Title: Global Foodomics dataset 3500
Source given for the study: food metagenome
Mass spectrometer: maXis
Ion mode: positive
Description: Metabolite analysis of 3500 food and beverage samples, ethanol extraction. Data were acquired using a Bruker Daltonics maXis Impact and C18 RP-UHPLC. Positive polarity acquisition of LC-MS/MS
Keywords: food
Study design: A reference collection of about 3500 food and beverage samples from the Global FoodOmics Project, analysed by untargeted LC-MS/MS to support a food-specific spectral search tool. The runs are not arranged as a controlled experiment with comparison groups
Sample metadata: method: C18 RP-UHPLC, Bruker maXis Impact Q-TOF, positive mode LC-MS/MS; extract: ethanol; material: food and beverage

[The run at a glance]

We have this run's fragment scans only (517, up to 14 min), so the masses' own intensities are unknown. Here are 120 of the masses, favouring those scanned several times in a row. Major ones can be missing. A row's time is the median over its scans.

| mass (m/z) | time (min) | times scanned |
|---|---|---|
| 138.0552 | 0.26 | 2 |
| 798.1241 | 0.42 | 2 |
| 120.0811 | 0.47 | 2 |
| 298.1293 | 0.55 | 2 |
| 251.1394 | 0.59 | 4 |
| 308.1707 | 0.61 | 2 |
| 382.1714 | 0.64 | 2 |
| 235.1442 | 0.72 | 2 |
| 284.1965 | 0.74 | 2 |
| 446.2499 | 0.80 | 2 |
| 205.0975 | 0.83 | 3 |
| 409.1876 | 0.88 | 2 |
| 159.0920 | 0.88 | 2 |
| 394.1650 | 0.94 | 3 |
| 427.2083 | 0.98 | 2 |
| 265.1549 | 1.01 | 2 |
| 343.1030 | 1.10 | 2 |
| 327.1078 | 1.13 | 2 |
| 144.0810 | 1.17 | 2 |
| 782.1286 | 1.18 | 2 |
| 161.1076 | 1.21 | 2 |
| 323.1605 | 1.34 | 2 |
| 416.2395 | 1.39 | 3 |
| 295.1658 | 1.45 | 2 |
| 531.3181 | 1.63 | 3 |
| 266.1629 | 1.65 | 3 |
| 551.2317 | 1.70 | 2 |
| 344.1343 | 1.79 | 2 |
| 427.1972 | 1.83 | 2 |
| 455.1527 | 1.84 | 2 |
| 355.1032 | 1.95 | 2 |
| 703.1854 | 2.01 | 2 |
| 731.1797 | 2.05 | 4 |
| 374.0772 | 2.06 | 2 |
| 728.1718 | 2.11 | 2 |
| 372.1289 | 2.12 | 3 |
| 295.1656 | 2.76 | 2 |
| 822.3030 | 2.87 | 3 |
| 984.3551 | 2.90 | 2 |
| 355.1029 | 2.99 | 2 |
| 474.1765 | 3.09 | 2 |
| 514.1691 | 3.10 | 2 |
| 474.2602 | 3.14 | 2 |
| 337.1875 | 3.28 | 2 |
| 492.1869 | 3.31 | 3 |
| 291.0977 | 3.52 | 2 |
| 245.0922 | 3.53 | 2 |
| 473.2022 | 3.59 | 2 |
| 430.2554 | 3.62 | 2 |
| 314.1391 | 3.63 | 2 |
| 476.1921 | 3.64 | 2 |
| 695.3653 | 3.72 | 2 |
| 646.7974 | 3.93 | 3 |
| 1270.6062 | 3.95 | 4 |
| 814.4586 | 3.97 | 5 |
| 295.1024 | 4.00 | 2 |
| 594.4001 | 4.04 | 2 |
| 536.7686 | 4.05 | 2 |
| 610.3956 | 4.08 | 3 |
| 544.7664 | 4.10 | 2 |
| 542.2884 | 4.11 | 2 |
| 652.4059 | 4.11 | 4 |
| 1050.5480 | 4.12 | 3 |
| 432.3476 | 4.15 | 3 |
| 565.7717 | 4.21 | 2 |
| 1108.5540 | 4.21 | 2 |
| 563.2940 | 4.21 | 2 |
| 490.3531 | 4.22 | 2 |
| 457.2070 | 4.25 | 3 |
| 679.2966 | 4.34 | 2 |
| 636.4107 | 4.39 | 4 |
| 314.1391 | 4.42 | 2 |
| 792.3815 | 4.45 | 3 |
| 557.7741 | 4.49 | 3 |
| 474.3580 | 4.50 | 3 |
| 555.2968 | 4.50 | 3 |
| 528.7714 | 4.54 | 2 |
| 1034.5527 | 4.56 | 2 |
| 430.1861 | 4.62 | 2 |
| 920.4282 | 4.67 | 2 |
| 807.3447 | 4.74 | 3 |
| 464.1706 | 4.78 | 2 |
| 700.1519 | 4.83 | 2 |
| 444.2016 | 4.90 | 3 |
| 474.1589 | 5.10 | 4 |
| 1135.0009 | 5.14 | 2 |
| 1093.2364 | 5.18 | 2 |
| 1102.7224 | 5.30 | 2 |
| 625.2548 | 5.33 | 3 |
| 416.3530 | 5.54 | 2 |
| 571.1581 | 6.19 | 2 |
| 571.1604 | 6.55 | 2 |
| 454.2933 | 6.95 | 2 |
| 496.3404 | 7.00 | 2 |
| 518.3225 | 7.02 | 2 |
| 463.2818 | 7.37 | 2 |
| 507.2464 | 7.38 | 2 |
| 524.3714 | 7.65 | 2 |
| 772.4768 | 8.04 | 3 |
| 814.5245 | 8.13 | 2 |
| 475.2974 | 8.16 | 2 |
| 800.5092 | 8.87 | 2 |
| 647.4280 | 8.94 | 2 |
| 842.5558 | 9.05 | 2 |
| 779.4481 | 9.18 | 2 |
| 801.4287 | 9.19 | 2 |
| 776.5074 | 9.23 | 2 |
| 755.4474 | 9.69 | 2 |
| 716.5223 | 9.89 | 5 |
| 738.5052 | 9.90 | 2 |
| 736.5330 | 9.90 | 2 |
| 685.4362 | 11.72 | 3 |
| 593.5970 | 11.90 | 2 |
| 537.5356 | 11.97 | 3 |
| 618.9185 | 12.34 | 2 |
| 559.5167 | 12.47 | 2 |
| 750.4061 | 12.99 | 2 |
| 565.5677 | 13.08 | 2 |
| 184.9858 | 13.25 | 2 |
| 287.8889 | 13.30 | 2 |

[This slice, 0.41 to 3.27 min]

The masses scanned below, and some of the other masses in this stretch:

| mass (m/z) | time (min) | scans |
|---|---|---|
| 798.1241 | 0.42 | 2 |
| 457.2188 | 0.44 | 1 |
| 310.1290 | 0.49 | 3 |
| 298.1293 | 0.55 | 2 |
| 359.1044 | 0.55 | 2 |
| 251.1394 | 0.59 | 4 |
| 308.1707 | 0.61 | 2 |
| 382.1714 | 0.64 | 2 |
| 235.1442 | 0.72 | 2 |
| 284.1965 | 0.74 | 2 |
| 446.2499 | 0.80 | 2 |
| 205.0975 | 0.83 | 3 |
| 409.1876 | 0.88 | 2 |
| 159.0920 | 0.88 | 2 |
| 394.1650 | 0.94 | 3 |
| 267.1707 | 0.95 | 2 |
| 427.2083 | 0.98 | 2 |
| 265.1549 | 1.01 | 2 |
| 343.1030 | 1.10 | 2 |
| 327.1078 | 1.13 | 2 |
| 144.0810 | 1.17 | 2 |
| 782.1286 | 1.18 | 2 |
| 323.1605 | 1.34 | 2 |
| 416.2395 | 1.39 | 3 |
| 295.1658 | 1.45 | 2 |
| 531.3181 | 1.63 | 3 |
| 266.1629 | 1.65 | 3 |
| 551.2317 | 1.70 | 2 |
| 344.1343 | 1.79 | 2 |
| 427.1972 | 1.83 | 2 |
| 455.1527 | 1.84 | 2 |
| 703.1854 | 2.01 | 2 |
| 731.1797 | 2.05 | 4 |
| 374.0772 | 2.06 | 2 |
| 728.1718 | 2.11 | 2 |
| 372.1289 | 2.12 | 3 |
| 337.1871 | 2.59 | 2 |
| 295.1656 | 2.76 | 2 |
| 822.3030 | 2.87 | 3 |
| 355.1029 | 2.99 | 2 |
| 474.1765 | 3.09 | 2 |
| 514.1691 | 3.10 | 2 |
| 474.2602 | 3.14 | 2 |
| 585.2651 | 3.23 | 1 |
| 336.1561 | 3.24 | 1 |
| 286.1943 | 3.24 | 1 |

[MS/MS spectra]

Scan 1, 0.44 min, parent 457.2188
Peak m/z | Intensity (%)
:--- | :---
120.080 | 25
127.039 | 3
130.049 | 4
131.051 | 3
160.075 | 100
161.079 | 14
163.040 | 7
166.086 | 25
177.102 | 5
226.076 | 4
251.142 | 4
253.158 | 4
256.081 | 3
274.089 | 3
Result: Tentative composition C21H33N2O9+. This ion alone may not settle the call.
Peak assignments: m/z 120.080 C8H10N+ | m/z 160.075 C10H10NO+ | m/z 166.086 C9H12NO2+ | m/z 177.102 C10H13N2O+

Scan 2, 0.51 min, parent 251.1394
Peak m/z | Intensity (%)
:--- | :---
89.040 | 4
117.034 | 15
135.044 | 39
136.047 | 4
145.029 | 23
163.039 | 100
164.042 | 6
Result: [M+H]+ of C13H18N2O3, probably Caffeoyl putrescin, NCCCCNC(=O)C=Cc1ccc(O)c(O)c1.
Peak assignments: m/z 117.034 C8H5O+ | m/z 135.044 C8H7O2+ (piece *C=Cc1ccc(O)c(O)c1) | m/z 163.039 C9H7O3+ caffeoyl acylium
Structure candidates for C13H18N2O3 [M+H]+, most likely first: Caffeoyl putrescin, NCCCCNC(=O)C=Cc1ccc(O)c(O)c1: 0.88 | none of these: 0.12

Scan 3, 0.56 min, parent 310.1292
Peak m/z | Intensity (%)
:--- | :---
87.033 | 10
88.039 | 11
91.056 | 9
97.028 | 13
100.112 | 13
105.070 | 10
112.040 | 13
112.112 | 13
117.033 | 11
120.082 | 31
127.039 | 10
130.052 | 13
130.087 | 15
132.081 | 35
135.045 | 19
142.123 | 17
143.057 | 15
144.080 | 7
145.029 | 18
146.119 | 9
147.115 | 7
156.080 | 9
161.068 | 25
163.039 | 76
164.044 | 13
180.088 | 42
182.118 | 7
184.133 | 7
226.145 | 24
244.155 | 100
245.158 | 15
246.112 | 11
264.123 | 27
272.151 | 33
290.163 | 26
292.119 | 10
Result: The ion is C15H20NO6+. A better scan would help confirm this.
Peak assignments: m/z 88.039 C3H6NO2+ | m/z 97.028 C5H5O2+ | m/z 100.112 C6H14N+ | m/z 105.070 C8H9+ | m/z 112.040 C5H6NO2+ | m/z 112.112 C7H14N+ | m/z 117.033 C8H5O+ | m/z 120.082 C8H10N+ | m/z 127.039 C6H7O3+ | m/z 130.087 C6H12NO2+ | m/z 132.081 C9H10N+ | m/z 135.045 C8H7O2+ | m/z 142.123 C8H16NO+ | m/z 144.080 C10H10N+ | m/z 145.029 C9H5O2+ | m/z 163.039 C9H7O3+ | m/z 180.088 C6H14NO5+ | m/z 182.118 C10H16NO2+ | m/z 226.145 C12H20NO3+ | m/z 246.112 C14H16NO3+ | m/z 264.123 C14H18NO4+ | m/z 292.119 C15H18NO5+
Structure candidates for C15H21NO7 [M+H-H2O]+, most likely first: O=CC(NC(Cc1ccccc1)C(=O)O)C(O)C(O)C(O)CO: 0.25 | none of these: 0.75

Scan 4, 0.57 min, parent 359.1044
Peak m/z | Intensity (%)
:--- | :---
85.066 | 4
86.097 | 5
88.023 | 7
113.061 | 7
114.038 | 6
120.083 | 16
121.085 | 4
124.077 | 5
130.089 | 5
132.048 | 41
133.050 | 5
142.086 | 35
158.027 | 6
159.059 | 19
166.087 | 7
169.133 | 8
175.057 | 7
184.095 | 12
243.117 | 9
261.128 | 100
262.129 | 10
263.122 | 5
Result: [M+H]+ of C11H23N2O7PS, probably Phosphopantetheine, CC(C)(COP(=O)(O)O)C(O)C(=O)NCCC(=O)NCCS.
Peak assignments: m/z 86.097 C5H12N+ | m/z 114.038 C5H8NS+ | m/z 132.048 C5H10NOS+ (piece *CCC(=O)NCCS) | m/z 142.086 C7H12NO2+ | m/z 158.027 C6H8NO2S+ | m/z 159.059 C6H11N2OS+ | m/z 166.087 C9H12NO2+ | m/z 169.133 C9H17N2O+ | m/z 175.057 C11H11S+ | m/z 261.128 C11H21N2O3S+ (piece *CC(C)(C)C(O)C(=O)NCCC(=O)NCCS)
Structure candidates for C11H23N2O7PS [M+H]+, most likely first: Phosphopantetheine, CC(C)(COP(=O)(O)O)C(O)C(=O)NCCC(=O)NCCS: 0.80 | none of these: 0.20

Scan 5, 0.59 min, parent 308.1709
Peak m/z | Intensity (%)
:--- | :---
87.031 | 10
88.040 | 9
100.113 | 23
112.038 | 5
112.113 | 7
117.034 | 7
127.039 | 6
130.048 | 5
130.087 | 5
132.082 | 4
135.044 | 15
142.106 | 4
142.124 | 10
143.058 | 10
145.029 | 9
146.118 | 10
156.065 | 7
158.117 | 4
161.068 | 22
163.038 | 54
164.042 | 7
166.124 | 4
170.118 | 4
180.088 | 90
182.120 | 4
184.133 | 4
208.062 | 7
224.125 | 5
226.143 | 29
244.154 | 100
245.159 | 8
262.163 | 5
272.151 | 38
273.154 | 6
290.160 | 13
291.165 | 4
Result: Likely formula C13H25NO7 ([M+H]+, ion C13H26NO7+).
Peak assignments: m/z 88.040 C3H6NO2+ | m/z 100.113 C6H14N+ | m/z 112.113 C7H14N+ | m/z 117.034 C8H5O+ | m/z 127.039 C6H7O3+ | m/z 130.087 C6H12NO2+ | m/z 135.044 C8H7O2+ | m/z 145.029 C9H5O2+ | m/z 146.118 C7H16NO2+ | m/z 156.065 C7H10NO3+ | m/z 158.117 C8H16NO2+ | m/z 163.038 C9H7O3+ | m/z 244.154 C12H22NO4+ | m/z 272.151 C13H22NO5+ | m/z 290.160 C13H24NO6+

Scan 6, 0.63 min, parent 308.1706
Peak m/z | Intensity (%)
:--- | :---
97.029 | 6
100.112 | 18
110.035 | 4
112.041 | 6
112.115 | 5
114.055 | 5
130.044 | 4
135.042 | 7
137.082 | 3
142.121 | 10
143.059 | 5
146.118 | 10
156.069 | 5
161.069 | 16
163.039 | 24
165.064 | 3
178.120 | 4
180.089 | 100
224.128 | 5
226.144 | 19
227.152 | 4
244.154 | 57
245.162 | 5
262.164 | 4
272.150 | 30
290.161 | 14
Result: Likely formula C13H25NO7 ([M+H]+, ion C13H26NO7+).
Peak assignments: m/z 97.029 C5H5O2+ | m/z 100.112 C6H14N+ | m/z 114.055 C5H8NO2+ | m/z 146.118 C7H16NO2+ | m/z 163.039 C9H7O3+ | m/z 224.128 C12H18NO3+ | m/z 226.144 C12H20NO3+ | m/z 244.154 C12H22NO4+ | m/z 272.150 C13H22NO5+ | m/z 290.161 C13H24NO6+

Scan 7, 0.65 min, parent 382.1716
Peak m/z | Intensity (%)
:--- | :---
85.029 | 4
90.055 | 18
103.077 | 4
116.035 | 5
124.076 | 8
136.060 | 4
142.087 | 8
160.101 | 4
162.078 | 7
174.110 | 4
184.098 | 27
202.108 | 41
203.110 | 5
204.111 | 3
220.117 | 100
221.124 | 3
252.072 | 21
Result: The ion is C15H28NO10+.
Peak assignments: m/z 85.029 C4H5O2+ | m/z 90.055 C3H8NO2+ | m/z 116.035 C4H6NO3+ | m/z 124.076 C7H10NO+ | m/z 136.060 C4H10NO4+ | m/z 142.087 C7H12NO2+ | m/z 184.098 C9H14NO3+ | m/z 202.108 C9H16NO4+ | m/z 252.072 C8H14NO8+

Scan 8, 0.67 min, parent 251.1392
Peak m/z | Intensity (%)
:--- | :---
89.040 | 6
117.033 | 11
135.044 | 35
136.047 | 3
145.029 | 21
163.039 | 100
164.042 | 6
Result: [M+H]+ of C13H18N2O3, probably Caffeoyl putrescin, NCCCCNC(=O)C=Cc1ccc(O)c(O)c1.
Peak assignments: m/z 89.040 C7H5+ | m/z 117.033 C8H5O+ | m/z 135.044 C8H7O2+ (piece *C=Cc1ccc(O)c(O)c1) | m/z 163.039 C9H7O3+ caffeoyl acylium
Structure candidates for C13H18N2O3 [M+H]+, most likely first: Caffeoyl putrescin, NCCCCNC(=O)C=Cc1ccc(O)c(O)c1: 0.88 | none of these: 0.12

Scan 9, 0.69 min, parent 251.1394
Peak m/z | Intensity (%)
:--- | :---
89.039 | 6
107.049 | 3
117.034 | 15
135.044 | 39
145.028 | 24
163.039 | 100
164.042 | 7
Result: [M+H]+ of C13H18N2O3, probably Caffeoyl putrescin, NCCCCNC(=O)C=Cc1ccc(O)c(O)c1.
Peak assignments: m/z 89.039 C7H5+ | m/z 117.034 C8H5O+ | m/z 135.044 C8H7O2+ (piece *C=Cc1ccc(O)c(O)c1) | m/z 163.039 C9H7O3+ caffeoyl acylium
Structure candidates for C13H18N2O3 [M+H]+, most likely first: Caffeoyl putrescin, NCCCCNC(=O)C=Cc1ccc(O)c(O)c1: 0.88 | none of these: 0.12

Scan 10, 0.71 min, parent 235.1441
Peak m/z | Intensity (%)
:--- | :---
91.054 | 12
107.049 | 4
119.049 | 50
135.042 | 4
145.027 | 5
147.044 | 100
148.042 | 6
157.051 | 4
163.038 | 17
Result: Tentatively Coumaroyl putrescin, NCCCCNC(=O)C=Cc1ccc(O)cc1 (C13H18N2O2, [M+H]+).
Peak assignments: m/z 91.054 C7H7+ | m/z 107.049 C7H7O+ | m/z 119.049 C8H7O+ | m/z 147.044 C9H7O2+
Structure candidates for C13H18N2O2 [M+H]+, most likely first: Coumaroyl putrescin, NCCCCNC(=O)C=Cc1ccc(O)cc1: 0.56 | none of these: 0.44

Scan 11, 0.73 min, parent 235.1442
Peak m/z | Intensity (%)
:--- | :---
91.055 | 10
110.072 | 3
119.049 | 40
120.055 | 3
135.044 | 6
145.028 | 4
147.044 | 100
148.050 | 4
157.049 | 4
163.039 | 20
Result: Tentatively Coumaroyl putrescin, NCCCCNC(=O)C=Cc1ccc(O)cc1 (C13H18N2O2, [M+H]+).
Peak assignments: m/z 91.055 C7H7+ | m/z 119.049 C8H7O+ | m/z 135.044 C8H7O2+ | m/z 147.044 C9H7O2+
Structure candidates for C13H18N2O2 [M+H]+, most likely first: Coumaroyl putrescin, NCCCCNC(=O)C=Cc1ccc(O)cc1: 0.56 | none of these: 0.44

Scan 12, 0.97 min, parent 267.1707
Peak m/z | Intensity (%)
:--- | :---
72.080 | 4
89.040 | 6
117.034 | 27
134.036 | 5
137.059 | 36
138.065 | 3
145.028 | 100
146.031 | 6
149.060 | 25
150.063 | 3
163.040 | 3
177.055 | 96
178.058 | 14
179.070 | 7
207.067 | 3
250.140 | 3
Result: [M+H]+ of C14H22N2O3, probably COc1cc(CCC(=O)NCCCCN)ccc1O. A better scan would help confirm this.
Peak assignments: m/z 72.080 C4H10N+ (piece *CCCCN) | m/z 117.034 C8H5O+ | m/z 137.059 C8H9O2+ (piece *Cc1ccc(O)c(OC)c1) | m/z 145.028 C9H5O2+ | m/z 149.060 C9H9O2+
Structure candidates for C14H22N2O3 [M+H]+, most likely first: COc1cc(CCC(=O)NCCCCN)ccc1O: 0.72 | none of these: 0.28

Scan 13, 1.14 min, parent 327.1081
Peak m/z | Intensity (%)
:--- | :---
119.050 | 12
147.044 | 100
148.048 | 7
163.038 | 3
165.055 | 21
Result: Likely Coumaroyl Hexoside, O=C(C=Cc1ccc(O)cc1)OC1OC(CO)C(O)C(O)C1O or a close isomer (C15H18O8, [M+H]+).
Peak assignments: m/z 119.050 C8H7O+ | m/z 147.044 C9H7O2+ | m/z 165.055 C9H9O3+
Structure candidates for C15H18O8 [M+H]+, most likely first: Coumaroyl Hexoside, O=C(C=Cc1ccc(O)cc1)OC1OC(CO)C(O)C(O)C1O: 0.17 | O=C(O)C=Cc1ccc(OC2OC(CO)C(O)C(O)C2O)cc1: 0.07 | O=C(C=Cc1ccccc1O)OC1OC(CO)C(O)C(O)C1O: 0.04 | O=C(C=Cc1ccc(O)cc1)OCC1OC(O)C(O)C(O)C1O: 0.03 | O=c1ccc2c(o1)CC(OC1OC(CO)C(O)C(O)C1O)C=C2: 0.03 | none of these: 0.66

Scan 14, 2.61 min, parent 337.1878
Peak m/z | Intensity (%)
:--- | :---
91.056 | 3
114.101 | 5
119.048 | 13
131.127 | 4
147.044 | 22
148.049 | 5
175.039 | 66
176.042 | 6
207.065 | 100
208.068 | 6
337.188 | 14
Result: Tentatively Sinapoylagmatine, COc1cc(C=CC(=O)NCCCCN=C(N)N)cc(OC)c1O (C16H24N4O4, [M+H]+).
Peak assignments: m/z 147.044 C9H7O2+ | m/z 175.039 C10H7O3+ | m/z 207.065 C11H11O4+ | m/z 337.188 C16H25N4O4+ precursor
Structure candidates for C16H24N4O4 [M+H]+, most likely first: Sinapoylagmatine, COc1cc(C=CC(=O)NCCCCN=C(N)N)cc(OC)c1O: 0.66 | none of these: 0.34

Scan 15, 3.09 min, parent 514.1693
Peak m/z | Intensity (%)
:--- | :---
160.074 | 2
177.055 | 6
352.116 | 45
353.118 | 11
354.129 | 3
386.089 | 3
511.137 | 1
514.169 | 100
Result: Tentative composition C24H29NNaO10+.
Peak assignments: m/z 160.074 C8H11NNaO+ | m/z 177.055 C10H9O3+ | m/z 352.116 C18H19NNaO5+ | m/z 386.089 C19H16NO8+ | m/z 514.169 C24H29NNaO10+ precursor

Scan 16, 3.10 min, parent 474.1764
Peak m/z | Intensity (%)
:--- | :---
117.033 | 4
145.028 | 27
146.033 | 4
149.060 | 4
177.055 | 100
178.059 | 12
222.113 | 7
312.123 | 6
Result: Tentative composition C24H28NO9+.
Peak assignments: m/z 145.028 C9H5O2+ | m/z 177.055 C10H9O3+ | m/z 222.113 C12H16NO3+ | m/z 312.123 C18H18NO4+

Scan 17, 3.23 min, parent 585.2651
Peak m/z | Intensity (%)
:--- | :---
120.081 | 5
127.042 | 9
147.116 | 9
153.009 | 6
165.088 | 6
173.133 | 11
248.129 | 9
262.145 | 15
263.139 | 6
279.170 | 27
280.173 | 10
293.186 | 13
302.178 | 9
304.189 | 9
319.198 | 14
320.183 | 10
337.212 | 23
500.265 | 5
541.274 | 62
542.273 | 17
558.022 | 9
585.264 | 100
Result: Mass differences fit CO2 to 541.274. By mass alone: 173.133 C13H17+, 120.081 C8H10N+. Formula: undetermined. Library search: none.

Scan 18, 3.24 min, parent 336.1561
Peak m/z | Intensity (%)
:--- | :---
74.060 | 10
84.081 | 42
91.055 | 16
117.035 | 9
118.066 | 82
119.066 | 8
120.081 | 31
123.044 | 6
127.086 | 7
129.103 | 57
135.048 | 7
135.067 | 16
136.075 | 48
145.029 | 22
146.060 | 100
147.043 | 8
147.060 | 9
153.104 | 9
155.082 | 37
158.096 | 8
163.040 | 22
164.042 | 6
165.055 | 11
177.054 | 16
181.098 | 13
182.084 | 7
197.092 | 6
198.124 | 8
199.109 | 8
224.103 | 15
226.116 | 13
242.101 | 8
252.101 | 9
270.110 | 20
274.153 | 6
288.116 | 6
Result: By mass alone: 155.082 C7H11N2O2+, 120.081 C8H10N+, 118.066 C8H8N+, 91.055 C7H7+, 84.081 C5H10N+, 74.060 C3H8NO+. Formula: undetermined. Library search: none.

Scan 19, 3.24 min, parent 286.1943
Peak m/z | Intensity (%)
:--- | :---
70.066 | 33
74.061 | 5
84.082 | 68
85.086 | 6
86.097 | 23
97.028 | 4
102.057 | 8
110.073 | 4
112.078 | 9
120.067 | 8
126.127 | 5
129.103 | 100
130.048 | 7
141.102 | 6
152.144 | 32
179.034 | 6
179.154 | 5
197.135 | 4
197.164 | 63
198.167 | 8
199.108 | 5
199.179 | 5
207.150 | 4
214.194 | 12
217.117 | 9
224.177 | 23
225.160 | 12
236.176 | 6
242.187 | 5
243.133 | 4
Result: By mass alone: 129.103 C6H13N2O+, 86.097 C5H12N+, 84.082 C5H10N+. Formula: undetermined. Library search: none.

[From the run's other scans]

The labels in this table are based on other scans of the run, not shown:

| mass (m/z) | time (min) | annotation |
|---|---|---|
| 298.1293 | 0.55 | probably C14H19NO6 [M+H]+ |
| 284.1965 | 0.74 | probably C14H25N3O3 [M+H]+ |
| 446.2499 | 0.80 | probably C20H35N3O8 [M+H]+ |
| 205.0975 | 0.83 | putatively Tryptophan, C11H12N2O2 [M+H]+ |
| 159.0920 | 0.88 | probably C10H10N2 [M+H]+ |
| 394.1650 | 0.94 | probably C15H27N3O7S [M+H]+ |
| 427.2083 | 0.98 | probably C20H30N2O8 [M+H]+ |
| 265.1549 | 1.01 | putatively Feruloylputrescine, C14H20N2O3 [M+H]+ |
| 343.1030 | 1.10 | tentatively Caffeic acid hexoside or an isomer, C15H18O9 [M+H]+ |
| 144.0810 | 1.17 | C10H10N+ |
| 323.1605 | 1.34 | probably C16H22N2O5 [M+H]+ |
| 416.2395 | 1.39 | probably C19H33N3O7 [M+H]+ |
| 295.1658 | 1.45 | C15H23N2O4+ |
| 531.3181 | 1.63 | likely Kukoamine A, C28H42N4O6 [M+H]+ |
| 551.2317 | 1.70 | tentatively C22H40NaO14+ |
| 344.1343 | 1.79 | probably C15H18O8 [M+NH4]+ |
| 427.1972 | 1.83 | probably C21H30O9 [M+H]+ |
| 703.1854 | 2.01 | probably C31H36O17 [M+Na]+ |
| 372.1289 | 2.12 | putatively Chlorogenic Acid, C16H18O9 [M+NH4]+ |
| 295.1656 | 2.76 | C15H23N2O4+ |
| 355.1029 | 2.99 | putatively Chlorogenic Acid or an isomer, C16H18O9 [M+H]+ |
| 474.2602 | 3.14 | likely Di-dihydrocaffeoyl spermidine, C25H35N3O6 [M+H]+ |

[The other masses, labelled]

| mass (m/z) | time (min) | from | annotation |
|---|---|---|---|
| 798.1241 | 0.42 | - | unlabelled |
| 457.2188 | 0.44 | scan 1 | tentatively C21H33N2O9+ |
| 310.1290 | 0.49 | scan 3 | probably C15H20NO6+ |
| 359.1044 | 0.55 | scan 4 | likely Phosphopantetheine, C11H23N2O7PS [M+H]+ |
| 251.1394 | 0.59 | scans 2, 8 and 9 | likely Caffeoyl putrescin, C13H18N2O3 [M+H]+ |
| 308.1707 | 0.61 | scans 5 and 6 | probably C13H25NO7 [M+H]+ |
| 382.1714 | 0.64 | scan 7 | C15H28NO10+ |
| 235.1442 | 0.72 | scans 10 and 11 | tentatively Coumaroyl putrescin, C13H18N2O2 [M+H]+ |
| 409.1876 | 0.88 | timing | probably [2M+H]+ of the molecule that gives 205.0975 (putatively Tryptophan) |
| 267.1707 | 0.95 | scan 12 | likely COc1cc(CCC(=O)NCCCCN)ccc1O, C14H22N2O3 [M+H]+ |
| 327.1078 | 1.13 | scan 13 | likely Coumaroyl Hexoside or an isomer, C15H18O8 [M+H]+ |
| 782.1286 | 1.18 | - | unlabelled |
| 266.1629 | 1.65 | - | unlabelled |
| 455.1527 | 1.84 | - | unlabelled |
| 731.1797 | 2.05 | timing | probably [2M+Na]+ of the molecule that gives 372.1289 (putatively Chlorogenic Acid) |
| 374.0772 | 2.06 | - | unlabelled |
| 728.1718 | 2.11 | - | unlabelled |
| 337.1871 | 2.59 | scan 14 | tentatively Sinapoylagmatine, C16H24N4O4 [M+H]+ |
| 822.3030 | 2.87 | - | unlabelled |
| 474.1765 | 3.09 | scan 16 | tentatively C24H28NO9+ |
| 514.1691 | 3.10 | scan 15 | tentatively C24H29NNaO10+ |
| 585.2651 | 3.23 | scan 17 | unlabelled |
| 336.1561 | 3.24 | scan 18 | unlabelled |
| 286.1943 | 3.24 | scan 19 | unlabelled |

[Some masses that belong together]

- At 0.83 min, 2 masses probably come from one molecule, putatively Tryptophan (C11H12N2O2): 205.0975 [M+H]+ and 409.1876 [2M+H]+.
- At 2.12 min, 2 masses probably come from one molecule, putatively Chlorogenic Acid (C16H18O9): 372.1289 [M+NH4]+ and 731.1797 [2M+Na]+.